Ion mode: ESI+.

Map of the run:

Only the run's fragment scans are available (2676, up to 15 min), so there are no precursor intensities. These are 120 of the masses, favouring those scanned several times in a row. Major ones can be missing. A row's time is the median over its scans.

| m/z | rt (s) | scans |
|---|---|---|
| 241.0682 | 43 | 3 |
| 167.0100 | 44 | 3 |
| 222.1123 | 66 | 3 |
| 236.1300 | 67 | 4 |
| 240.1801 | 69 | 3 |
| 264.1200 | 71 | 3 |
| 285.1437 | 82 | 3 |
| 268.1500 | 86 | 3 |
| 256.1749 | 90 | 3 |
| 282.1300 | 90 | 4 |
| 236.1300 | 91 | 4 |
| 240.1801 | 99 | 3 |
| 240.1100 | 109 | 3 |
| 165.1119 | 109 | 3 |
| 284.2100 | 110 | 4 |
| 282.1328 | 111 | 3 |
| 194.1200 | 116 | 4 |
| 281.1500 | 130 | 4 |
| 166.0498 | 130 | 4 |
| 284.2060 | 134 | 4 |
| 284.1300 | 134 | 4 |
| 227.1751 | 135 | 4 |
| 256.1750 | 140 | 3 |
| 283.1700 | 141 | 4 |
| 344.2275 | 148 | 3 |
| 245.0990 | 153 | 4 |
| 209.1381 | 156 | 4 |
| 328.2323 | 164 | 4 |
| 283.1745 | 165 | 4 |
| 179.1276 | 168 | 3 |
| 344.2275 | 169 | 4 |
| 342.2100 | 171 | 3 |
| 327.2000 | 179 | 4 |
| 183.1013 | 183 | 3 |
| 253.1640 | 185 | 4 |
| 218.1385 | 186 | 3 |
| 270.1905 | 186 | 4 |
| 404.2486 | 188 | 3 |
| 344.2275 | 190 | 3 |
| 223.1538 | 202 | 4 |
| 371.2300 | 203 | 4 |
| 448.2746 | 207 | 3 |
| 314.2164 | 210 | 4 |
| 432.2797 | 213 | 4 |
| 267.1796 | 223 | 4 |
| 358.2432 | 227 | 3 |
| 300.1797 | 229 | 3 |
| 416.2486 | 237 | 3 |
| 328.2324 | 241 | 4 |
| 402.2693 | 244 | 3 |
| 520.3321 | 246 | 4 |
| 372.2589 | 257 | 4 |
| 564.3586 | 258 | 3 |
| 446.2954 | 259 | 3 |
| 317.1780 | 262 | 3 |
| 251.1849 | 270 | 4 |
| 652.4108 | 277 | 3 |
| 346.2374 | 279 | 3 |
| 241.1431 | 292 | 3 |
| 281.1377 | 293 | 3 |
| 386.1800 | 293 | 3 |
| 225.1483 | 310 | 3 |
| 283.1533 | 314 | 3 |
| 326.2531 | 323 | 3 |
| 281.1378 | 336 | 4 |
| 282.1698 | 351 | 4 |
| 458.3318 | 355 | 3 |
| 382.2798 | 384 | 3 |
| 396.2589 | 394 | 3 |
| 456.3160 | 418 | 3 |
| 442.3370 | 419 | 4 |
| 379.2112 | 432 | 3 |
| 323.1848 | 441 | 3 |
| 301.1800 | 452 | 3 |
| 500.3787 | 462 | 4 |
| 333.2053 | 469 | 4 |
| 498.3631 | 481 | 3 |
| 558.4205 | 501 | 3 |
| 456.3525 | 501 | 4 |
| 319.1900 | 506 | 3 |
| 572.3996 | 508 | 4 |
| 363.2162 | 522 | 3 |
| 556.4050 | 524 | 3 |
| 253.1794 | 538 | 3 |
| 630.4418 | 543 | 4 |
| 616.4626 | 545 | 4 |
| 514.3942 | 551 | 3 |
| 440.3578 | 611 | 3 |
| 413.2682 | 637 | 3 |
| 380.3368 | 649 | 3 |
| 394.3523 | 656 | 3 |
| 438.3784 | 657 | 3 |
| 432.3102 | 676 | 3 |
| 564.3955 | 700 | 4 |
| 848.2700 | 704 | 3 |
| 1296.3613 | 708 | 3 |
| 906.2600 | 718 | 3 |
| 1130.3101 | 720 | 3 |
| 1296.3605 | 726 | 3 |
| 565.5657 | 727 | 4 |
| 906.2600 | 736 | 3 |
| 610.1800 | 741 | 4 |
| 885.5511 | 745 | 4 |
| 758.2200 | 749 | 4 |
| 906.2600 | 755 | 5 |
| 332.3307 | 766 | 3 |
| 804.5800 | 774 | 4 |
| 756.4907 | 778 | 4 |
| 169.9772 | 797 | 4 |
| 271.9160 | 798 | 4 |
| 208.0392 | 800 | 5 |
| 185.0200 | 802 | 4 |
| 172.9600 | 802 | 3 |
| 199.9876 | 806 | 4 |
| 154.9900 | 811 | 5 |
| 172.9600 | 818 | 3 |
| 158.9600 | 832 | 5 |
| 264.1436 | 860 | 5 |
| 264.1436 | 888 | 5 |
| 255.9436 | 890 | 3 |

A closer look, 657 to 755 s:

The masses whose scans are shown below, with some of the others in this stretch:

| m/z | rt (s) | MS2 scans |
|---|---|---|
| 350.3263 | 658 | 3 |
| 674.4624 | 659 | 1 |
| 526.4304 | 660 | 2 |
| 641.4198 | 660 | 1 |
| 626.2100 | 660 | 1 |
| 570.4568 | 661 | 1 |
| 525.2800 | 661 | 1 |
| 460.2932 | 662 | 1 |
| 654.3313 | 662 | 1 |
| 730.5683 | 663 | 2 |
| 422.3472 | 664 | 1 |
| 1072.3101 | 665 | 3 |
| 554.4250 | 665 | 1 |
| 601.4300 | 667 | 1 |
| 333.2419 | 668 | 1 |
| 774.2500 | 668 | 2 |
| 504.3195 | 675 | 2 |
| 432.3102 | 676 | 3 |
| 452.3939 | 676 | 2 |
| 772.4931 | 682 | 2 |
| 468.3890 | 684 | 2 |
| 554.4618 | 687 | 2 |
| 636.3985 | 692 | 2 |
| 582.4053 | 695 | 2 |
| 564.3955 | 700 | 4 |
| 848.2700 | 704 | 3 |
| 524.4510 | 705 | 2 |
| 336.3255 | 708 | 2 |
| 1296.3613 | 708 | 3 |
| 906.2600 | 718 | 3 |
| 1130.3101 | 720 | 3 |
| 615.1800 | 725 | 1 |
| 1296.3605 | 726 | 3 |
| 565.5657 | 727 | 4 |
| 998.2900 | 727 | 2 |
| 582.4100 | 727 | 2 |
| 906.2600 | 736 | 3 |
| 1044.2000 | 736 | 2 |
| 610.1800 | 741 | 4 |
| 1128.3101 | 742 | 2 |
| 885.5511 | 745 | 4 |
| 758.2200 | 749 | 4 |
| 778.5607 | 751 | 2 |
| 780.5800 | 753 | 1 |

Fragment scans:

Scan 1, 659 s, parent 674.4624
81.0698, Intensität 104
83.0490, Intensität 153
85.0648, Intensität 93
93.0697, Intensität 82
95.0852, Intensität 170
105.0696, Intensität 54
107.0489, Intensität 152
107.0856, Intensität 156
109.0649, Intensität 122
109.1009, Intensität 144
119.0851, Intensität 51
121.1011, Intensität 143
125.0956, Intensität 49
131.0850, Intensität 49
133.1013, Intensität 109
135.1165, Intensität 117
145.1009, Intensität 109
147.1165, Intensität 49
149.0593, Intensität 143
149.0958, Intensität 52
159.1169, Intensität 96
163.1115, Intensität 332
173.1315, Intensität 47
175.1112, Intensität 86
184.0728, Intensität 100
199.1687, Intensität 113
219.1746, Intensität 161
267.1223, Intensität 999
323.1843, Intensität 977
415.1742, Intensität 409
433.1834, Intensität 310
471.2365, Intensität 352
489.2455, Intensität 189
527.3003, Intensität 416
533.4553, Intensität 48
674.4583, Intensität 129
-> [M+NH4]+ of C39H60O8, probably CC(C)(C)c1cc(CCC(=O)OCC(CO)(CO)COC(=O)CCc2cc(C(C)(C)C)c(O)c(C(C)(C)C)c2)cc(C(C)(C)C)c1O. Estimated probability 0.74.
Assigned peaks:
81.0698 = C6H9+
83.0490 = C5H7O+
85.0648 = C5H9O+
93.0697 = C7H9+
95.0852 = C7H11+
105.0696 = C8H9+
107.0489 = C7H7O+ hydroxybenzyl
107.0856 = C8H11+
109.0649 = C7H9O+
109.1009 = C8H13+
119.0851 = C9H11+
125.0956 = C8H13O+
131.0850 = C10H11+
135.1165 = C10H15+
147.1165 = C11H15+
149.0593 = C9H9O2+
149.0958 = C10H13O+
163.1115 = C11H15O+
173.1315 = C13H17+
175.1112 = C12H15O+
199.1687 = C12H23O2+
219.1746 = C15H23O+ (*Cc1cc(C(C)(C)C)c(O)c(C(C)(C)C)c1)
267.1223 = C14H19O5+
323.1843 = C18H27O5+
533.4553 = C34H61O4+
674.4583 = C39H64NO8+ precursor
Possible structures for C39H60O8 [M+NH4]+ (probability):
0.74 CC(C)(C)c1cc(CCC(=O)OCC(CO)(CO)COC(=O)CCc2cc(C(C)(C)C)c(O)c(C(C)(C)C)c2)cc(C(C)(C)C)c1O
0.26 other

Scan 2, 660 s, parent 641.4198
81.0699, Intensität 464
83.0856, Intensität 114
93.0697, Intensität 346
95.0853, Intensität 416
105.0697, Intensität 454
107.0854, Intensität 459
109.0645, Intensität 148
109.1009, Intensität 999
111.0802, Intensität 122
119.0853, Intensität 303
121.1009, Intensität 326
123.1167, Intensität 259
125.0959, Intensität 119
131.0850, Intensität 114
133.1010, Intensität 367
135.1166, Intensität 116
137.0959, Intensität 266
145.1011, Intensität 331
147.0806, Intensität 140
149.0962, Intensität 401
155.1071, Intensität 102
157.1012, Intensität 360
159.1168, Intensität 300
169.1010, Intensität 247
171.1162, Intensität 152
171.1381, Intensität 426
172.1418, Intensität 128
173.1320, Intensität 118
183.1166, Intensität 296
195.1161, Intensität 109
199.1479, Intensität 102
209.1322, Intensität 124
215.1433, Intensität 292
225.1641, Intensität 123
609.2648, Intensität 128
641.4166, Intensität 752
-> Ion C42H57O5+, likely [M+H]+ of C42H56O5; structure open. A better scan would help confirm this. Estimated probability 0.71.
Assigned peaks:
81.0699 = C6H9+
83.0856 = C6H11+
93.0697 = C7H9+
95.0853 = C7H11+
105.0697 = C8H9+
107.0854 = C8H11+
109.0645 = C7H9O+
109.1009 = C8H13+
111.0802 = C7H11O+
119.0853 = C9H11+
123.1167 = C9H15+
125.0959 = C8H13O+
131.0850 = C10H11+
135.1166 = C10H15+
137.0959 = C9H13O+
147.0806 = C10H11O+
149.0962 = C10H13O+
155.1071 = C9H15O2+
157.1012 = C12H13+
169.1010 = C13H13+
171.1162 = C13H15+
171.1381 = C10H19O2+
173.1320 = C13H17+
183.1166 = C14H15+
195.1161 = C15H15+
199.1479 = C15H19+
209.1322 = C16H17+
215.1433 = C15H19O+
225.1641 = C17H21+
641.4166 = C42H57O5+ precursor
Possible structures for C42H58O6 [M+H-H2O]+ (probability):
0.18 Fucoxanthin, CC(=O)OC1CC(C)(C)C(=C=CC(C)=CC=CC(C)=CC=CC=C(C)C=CC=C(C)C(=O)CC23OC2(C)CC(O)CC3(C)C)C(C)(O)C1
0.82 other

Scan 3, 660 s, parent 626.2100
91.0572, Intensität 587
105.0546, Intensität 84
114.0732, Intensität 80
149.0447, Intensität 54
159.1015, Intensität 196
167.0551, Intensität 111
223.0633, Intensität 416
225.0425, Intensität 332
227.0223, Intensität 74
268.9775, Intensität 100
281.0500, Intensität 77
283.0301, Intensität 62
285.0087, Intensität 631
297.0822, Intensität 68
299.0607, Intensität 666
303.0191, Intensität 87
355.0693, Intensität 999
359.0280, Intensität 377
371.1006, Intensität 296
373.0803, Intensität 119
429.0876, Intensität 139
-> Reads as siloxane background ion. Estimated probability 0.95.

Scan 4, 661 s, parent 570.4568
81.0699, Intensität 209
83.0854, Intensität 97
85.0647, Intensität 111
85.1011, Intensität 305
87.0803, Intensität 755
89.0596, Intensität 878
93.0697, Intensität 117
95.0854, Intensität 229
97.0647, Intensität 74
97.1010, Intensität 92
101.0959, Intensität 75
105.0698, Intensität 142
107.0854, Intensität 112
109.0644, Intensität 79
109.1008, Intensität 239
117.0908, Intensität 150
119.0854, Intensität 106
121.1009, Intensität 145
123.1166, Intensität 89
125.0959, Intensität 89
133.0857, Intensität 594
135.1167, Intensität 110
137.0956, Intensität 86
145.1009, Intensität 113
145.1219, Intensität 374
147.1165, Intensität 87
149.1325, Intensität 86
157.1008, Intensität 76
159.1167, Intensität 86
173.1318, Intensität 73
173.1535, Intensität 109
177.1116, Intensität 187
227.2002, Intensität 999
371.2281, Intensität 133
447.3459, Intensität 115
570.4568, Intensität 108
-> Ion formula probably C29H64NO9+. A better scan would help confirm this. Estimated probability 0.82.
Assigned peaks:
81.0699 = C6H9+
83.0854 = C6H11+
85.0647 = C5H9O+
85.1011 = C6H13+
87.0803 = C5H11O+
89.0596 = C4H9O2+
93.0697 = C7H9+
95.0854 = C7H11+
97.0647 = C6H9O+
97.1010 = C7H13+
101.0959 = C6H13O+
105.0698 = C8H9+
107.0854 = C8H11+
109.0644 = C7H9O+
109.1008 = C8H13+
117.0908 = C6H13O2+
119.0854 = C9H11+
123.1166 = C9H15+
125.0959 = C8H13O+
135.1167 = C10H15+
137.0956 = C9H13O+
145.1219 = C8H17O2+
147.1165 = C11H15+
149.1325 = C11H17+
157.1008 = C12H13+
173.1318 = C13H17+
173.1535 = C10H21O2+
177.1116 = C8H17O4+
227.2002 = C14H27O2+
570.4568 = C29H64NO9+ precursor

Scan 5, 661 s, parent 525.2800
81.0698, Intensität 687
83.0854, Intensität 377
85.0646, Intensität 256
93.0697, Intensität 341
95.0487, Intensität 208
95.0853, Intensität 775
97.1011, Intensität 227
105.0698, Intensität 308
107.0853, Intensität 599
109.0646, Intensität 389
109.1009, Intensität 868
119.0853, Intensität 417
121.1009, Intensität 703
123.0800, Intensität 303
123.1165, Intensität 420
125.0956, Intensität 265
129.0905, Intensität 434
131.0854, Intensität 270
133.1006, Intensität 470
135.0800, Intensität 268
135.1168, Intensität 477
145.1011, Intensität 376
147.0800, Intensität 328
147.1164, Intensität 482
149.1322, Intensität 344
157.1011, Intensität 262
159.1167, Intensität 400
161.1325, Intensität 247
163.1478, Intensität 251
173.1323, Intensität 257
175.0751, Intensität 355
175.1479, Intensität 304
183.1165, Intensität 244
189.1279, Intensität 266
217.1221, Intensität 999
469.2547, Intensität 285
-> Ion formula probably C29H42NaO7+. This ion alone may not settle the call. Estimated probability 0.67.
Assigned peaks:
81.0698 = C6H9+
83.0854 = C6H11+
85.0646 = C5H9O+
93.0697 = C7H9+
95.0487 = C6H7O+
95.0853 = C7H11+
97.1011 = C7H13+
105.0698 = C8H9+
107.0853 = C8H11+
109.0646 = C7H9O+
109.1009 = C8H13+
119.0853 = C9H11+
123.0800 = C8H11O+
123.1165 = C9H15+
125.0956 = C8H13O+
129.0905 = C7H13O2+
131.0854 = C10H11+
135.0800 = C9H11O+
135.1168 = C10H15+
147.0800 = C10H11O+
147.1164 = C11H15+
149.1322 = C11H17+
157.1011 = C12H13+
161.1325 = C12H17+
163.1478 = C12H19+
173.1323 = C13H17+
175.0751 = C11H11O2+
175.1479 = C13H19+
183.1165 = C14H15+
189.1279 = C13H17O+
217.1221 = C14H17O2+
469.2547 = C26H38NaO6+ (C3H4O lost)

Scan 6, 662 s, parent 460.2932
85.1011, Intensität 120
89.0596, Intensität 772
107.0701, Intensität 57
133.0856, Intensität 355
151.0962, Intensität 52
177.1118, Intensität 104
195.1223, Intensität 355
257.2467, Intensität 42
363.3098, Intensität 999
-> [M+NH4]+ of C20H42O8S; probably CCCCCCCCCCCCOCCOCCOCCOCCOS(=O)(=O)O or a near isomer. Estimated probability 0.75. Class: Organic sulfuric acids and derivatives.
Assigned peaks:
85.1011 = C6H13+
89.0596 = C4H9O2+
107.0701 = C4H11O3+
151.0962 = C6H15O4+
177.1118 = C8H17O4+
195.1223 = C8H19O5+
257.2467 = C16H33O2+
363.3098 = C20H43O5+ (H3NO3S lost)

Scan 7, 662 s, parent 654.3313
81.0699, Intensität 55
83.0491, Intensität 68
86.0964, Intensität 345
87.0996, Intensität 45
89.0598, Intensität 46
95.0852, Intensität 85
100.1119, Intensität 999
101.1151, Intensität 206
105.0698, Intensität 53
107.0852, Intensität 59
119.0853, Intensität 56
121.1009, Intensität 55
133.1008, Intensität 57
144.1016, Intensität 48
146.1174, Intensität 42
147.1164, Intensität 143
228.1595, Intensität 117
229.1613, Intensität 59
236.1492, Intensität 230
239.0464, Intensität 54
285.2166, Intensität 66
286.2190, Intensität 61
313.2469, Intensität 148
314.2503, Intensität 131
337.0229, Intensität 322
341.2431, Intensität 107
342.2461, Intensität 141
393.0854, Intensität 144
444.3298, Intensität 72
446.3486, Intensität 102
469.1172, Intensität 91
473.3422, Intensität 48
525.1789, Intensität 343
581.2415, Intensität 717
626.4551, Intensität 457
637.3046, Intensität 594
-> Ion formula probably C33H54NO8P2+. A better scan would help confirm this. Estimated probability 0.76.
Assigned peaks:
81.0699 = C6H9+
83.0491 = C5H7O+
95.0852 = C7H11+
105.0698 = C8H9+
107.0852 = C8H11+
119.0853 = C9H11+
147.1164 = C11H15+
228.1595 = C12H22NO3+
236.1492 = C10H22NO5+
239.0464 = C11H12O4P+
337.0229 = C11H15O8P2+
393.0854 = C15H23O8P2+
469.1172 = C21H27O8P2+
525.1789 = C25H35O8P2+
581.2415 = C29H43O8P2+ (C4H11N lost)
637.3046 = C33H51O8P2+ (NH3 lost)

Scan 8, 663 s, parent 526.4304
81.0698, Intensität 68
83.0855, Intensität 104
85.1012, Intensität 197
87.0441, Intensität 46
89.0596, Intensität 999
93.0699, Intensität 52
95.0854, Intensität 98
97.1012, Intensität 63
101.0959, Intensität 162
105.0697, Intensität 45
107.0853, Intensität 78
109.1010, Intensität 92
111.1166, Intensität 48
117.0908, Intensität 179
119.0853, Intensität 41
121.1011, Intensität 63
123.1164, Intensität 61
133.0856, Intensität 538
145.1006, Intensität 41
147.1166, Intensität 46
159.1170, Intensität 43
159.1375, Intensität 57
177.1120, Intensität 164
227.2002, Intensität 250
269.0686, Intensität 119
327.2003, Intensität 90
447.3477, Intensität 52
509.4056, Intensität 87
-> Ion C27H60NO8+, likely [M+NH4]+ of C27H56O8; structure open. Estimated probability 0.88. Class: Organooxygen compounds.
Assigned peaks:
81.0698 = C6H9+
83.0855 = C6H11+
85.1012 = C6H13+
87.0441 = C4H7O2+
93.0699 = C7H9+
95.0854 = C7H11+
97.1012 = C7H13+
101.0959 = C6H13O+
105.0697 = C8H9+
107.0853 = C8H11+
109.1010 = C8H13+
111.1166 = C8H15+
117.0908 = C6H13O2+
119.0853 = C9H11+
123.1164 = C9H15+
147.1166 = C11H15+
159.1375 = C9H19O2+
227.2002 = C14H27O2+
327.2003 = C14H31O8+
Possible structures for C27H56O8 [M+NH4]+ (probability):
0.45 CCCCCCCCCCCCCOCCOCCOCCOCCOCCOCCOCCO
0.06 CC(C)CCCCCCCCCCOCCOCCOCCOCCOCCOCCOCCO
0.49 other

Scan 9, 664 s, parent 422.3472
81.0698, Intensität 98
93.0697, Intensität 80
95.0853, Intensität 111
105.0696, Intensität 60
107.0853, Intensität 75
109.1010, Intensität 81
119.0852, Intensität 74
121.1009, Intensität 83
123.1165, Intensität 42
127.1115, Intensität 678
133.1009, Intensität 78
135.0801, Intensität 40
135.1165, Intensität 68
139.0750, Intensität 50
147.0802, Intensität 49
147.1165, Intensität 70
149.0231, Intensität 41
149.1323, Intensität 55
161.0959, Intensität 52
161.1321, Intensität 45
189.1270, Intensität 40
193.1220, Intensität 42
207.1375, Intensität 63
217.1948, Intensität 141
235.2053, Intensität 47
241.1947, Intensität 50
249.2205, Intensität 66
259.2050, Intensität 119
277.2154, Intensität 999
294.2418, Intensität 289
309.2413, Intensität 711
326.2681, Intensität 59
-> Ion C22H48NO6+, likely [M+NH4]+ of C22H44O6; structure open. A better scan would help confirm this. Estimated probability 0.80.
Assigned peaks:
81.0698 = C6H9+
93.0697 = C7H9+
95.0853 = C7H11+
105.0696 = C8H9+
107.0853 = C8H11+
109.1010 = C8H13+
119.0852 = C9H11+
123.1165 = C9H15+
127.1115 = C8H15O+
135.0801 = C9H11O+
135.1165 = C10H15+
139.0750 = C8H11O2+
147.0802 = C10H11O+
147.1165 = C11H15+
149.1323 = C11H17+
161.0959 = C11H13O+
161.1321 = C12H17+
189.1270 = C13H17O+
193.1220 = C12H17O2+
207.1375 = C13H19O2+
217.1948 = C16H25+
309.2413 = C19H33O3+
326.2681 = C19H36NO3+
Possible structures for C22H44O6 [M+NH4]+ (probability):
0.19 2-[2-[2-(2-dodecoxyethoxy)ethoxy]ethoxy]ethyl acetate, CCCCCCCCCCCCOCCOCCOCCOCCOC(C)=O
0.11 methyl 3-[2-[2-(2-dodecoxyethoxy)ethoxy]ethoxy]propanoate, CCCCCCCCCCCCOCCOCCOCCOCCC(=O)OC
0.70 other

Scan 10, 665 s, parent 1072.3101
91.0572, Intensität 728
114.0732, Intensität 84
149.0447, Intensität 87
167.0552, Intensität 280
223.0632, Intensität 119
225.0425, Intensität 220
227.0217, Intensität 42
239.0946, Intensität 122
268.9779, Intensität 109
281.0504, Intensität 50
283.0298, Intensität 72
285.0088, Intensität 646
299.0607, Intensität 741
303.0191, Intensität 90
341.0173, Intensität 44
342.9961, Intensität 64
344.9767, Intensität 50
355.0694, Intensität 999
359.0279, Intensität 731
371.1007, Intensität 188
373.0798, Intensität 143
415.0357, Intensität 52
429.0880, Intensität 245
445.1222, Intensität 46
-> Reads as siloxane background ion. Estimated probability 0.95.

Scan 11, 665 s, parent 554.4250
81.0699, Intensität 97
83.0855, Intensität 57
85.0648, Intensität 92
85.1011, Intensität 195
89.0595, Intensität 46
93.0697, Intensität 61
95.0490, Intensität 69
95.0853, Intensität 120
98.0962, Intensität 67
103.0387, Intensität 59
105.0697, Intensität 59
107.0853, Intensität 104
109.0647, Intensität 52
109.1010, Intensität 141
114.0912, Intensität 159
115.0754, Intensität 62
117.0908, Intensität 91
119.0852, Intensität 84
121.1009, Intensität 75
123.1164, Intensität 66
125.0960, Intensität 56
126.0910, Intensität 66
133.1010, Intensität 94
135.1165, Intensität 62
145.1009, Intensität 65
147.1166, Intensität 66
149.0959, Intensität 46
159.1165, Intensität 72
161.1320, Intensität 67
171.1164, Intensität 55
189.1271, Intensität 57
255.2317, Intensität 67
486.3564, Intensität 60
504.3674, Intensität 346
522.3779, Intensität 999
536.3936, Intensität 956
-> Ion C28H60NO9+, likely [M+NH4]+ of C28H56O9; structure open.

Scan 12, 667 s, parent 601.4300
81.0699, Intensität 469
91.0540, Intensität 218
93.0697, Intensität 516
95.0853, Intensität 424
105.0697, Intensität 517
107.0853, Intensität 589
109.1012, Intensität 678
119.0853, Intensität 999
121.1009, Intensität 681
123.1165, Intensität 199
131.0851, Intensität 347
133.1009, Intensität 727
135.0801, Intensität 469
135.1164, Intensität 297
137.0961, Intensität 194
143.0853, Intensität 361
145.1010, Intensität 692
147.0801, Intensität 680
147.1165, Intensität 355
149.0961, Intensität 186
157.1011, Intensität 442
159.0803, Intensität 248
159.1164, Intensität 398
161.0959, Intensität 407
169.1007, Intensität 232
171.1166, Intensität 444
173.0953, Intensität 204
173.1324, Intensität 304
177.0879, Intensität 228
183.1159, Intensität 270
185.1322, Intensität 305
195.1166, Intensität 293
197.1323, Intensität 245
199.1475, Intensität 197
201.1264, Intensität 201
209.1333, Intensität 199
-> Candidate ion formulas, none certain: C33H61O9+, score 0.84. If right, neutral C33H60O9, [M+H]+. Assuming C33H61O9+: assigned ions: 201.1264 C14H17O+, 199.1475 C15H19+, 197.1323 C15H17+, 195.1166 C15H15+, 185.1322 C14H17+, 183.1159 C14H15+, 173.1324 C13H17+, 173.0953 C12H13O+, 171.1166 C13H15+, 169.1007 C13H13+, 161.0959 C11H13O+, 159.0803 C11H11O+, 157.1011 C12H13+, 149.0961 C10H13O+, 147.1165 C11H15+, 147.0801 C10H11O+, 143.0853 C11H11+, 137.0961 C9H13O+, 135.1164 C10H15+, 135.0801 C9H11O+, 131.0851 C10H11+, 123.1165 C9H15+, 119.0853 C9H11+, 109.1012 C8H13+, 107.0853 C8H11+, 105.0697 C8H9+, 95.0853 C7H11+, 93.0697 C7H9+, 91.0540 C7H7+, 81.0699 C6H9+.

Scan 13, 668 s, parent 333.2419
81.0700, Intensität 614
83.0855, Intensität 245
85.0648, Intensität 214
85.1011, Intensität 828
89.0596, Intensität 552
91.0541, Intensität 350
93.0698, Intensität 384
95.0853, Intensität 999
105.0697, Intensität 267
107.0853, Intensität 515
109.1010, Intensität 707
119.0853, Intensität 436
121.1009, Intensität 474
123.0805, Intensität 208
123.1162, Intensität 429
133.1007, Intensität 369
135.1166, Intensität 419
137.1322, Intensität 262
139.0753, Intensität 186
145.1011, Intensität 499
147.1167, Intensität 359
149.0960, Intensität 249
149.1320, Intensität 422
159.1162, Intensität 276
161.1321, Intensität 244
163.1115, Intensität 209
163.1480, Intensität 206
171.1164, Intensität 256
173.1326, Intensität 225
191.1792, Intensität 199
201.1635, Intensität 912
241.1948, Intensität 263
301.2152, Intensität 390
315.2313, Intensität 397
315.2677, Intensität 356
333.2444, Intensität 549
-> Ion formula probably C21H33O3+. This spectrum alone may not be enough to confirm it. Estimated probability 0.76.
Assigned peaks:
81.0700 = C6H9+
83.0855 = C6H11+
85.0648 = C5H9O+
85.1011 = C6H13+
91.0541 = C7H7+
93.0698 = C7H9+
95.0853 = C7H11+
105.0697 = C8H9+
107.0853 = C8H11+
109.1010 = C8H13+
119.0853 = C9H11+
123.0805 = C8H11O+
123.1162 = C9H15+
135.1166 = C10H15+
137.1322 = C10H17+
139.0753 = C8H11O2+
147.1167 = C11H15+
149.0960 = C10H13O+
149.1320 = C11H17+
161.1321 = C12H17+
163.1115 = C11H15O+
163.1480 = C12H19+
171.1164 = C13H15+
173.1326 = C13H17+
191.1792 = C14H23+
201.1635 = C15H21+
241.1948 = C18H25+ (C3H8O3 lost)
301.2152 = C20H29O2+ (CH4O lost)
315.2313 = C21H31O2+ (H2O lost)
333.2444 = C21H33O3+ precursor

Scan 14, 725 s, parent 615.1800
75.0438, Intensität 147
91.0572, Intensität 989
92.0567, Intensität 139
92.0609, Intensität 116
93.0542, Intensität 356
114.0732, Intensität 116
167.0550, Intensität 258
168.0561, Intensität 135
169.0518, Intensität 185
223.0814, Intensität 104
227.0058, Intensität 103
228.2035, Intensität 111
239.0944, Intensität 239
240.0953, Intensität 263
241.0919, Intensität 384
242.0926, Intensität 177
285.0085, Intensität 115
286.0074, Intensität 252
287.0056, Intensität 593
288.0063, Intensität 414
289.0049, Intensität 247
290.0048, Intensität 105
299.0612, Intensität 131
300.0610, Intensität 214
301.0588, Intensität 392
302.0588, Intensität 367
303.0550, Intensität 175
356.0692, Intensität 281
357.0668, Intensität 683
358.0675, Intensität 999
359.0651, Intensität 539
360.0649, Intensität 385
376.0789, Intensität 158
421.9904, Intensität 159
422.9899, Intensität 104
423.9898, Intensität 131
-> Low-mass fragments fit 93.0542 C3H9O3+, 75.0438 C3H7O2+.

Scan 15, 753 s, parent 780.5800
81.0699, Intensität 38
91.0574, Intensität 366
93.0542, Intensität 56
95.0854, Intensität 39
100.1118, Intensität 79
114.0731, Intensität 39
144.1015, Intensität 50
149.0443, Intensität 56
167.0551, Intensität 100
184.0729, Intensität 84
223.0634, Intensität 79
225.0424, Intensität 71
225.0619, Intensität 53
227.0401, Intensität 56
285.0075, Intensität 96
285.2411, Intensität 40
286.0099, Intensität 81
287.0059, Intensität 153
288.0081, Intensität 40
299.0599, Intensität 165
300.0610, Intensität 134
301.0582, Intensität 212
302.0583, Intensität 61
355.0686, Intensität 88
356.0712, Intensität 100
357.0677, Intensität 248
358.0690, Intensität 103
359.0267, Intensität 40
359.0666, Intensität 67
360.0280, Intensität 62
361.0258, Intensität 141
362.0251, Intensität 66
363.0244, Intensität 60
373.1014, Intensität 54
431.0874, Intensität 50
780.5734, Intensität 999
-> Low-mass fragments fit 149.0443 C5H9O5+, 144.1015 C7H14NO2+, 100.1118 C6H14N+, 95.0854 C7H11+, 93.0542 C3H9O3+, 81.0699 C6H9+.

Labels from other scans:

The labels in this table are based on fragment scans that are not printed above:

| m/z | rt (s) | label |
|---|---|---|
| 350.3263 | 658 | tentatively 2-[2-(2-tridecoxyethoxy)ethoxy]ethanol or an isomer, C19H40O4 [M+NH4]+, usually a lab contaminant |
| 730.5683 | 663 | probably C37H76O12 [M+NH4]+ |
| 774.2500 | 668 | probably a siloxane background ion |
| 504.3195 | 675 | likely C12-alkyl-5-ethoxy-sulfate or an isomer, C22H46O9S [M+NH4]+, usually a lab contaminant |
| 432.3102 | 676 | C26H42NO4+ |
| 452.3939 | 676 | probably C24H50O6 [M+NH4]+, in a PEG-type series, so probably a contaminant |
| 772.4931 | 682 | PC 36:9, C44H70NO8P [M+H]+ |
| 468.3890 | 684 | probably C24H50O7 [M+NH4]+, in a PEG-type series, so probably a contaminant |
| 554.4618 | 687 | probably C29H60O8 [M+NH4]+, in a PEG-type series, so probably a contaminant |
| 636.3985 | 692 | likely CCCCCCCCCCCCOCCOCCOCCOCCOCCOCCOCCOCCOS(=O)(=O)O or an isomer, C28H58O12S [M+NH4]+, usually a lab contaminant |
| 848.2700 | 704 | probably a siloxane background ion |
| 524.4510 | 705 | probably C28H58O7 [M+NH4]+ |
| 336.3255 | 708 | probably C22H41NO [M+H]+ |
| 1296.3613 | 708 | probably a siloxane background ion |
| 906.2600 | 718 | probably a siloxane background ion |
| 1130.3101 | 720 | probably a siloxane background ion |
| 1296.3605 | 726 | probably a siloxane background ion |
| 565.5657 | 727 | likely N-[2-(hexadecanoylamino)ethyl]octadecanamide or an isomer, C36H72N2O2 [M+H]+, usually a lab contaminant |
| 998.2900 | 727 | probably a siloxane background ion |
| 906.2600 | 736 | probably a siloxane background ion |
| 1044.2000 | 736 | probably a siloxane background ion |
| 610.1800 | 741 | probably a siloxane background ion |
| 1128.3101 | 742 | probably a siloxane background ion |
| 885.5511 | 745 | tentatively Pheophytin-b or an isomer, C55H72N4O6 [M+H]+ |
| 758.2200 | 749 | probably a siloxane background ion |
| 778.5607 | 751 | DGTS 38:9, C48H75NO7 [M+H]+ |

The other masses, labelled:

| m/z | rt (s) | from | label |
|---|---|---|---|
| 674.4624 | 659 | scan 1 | likely CC(C)(C)c1cc(CCC(=O)OCC(CO)(CO)COC(=O)CCc2cc(C(C)(C)C)c(O)c(C(C)(C)C)c2)cc(C(C)(C)C)c1O, C39H60O8 [M+NH4]+, usually a lab contaminant |
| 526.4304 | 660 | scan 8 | probably C27H56O8 [M+NH4]+, in a PEG-type series, so probably a contaminant |
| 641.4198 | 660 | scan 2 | probably C42H56O5 [M+H]+ |
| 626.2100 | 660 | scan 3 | probably a siloxane background ion |
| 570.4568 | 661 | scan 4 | tentatively C29H64NO9+, in a PEG-type series, so probably a contaminant |
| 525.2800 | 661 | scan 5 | tentatively C29H42NaO7+ |
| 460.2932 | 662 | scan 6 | likely CCCCCCCCCCCCOCCOCCOCCOCCOS(=O)(=O)O or an isomer, C20H42O8S [M+NH4]+, usually a lab contaminant |
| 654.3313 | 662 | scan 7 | tentatively C33H54NO8P2+ |
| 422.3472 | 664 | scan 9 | probably C22H44O6 [M+NH4]+ |
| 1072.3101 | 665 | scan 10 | probably a siloxane background ion |
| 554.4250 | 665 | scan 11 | probably C28H56O9 [M+NH4]+ |
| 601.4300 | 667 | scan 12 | unknown |
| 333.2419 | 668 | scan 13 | tentatively C21H33O3+ |
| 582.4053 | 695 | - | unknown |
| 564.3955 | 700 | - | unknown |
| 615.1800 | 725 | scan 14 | unknown |
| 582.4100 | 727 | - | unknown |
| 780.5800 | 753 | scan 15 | unknown |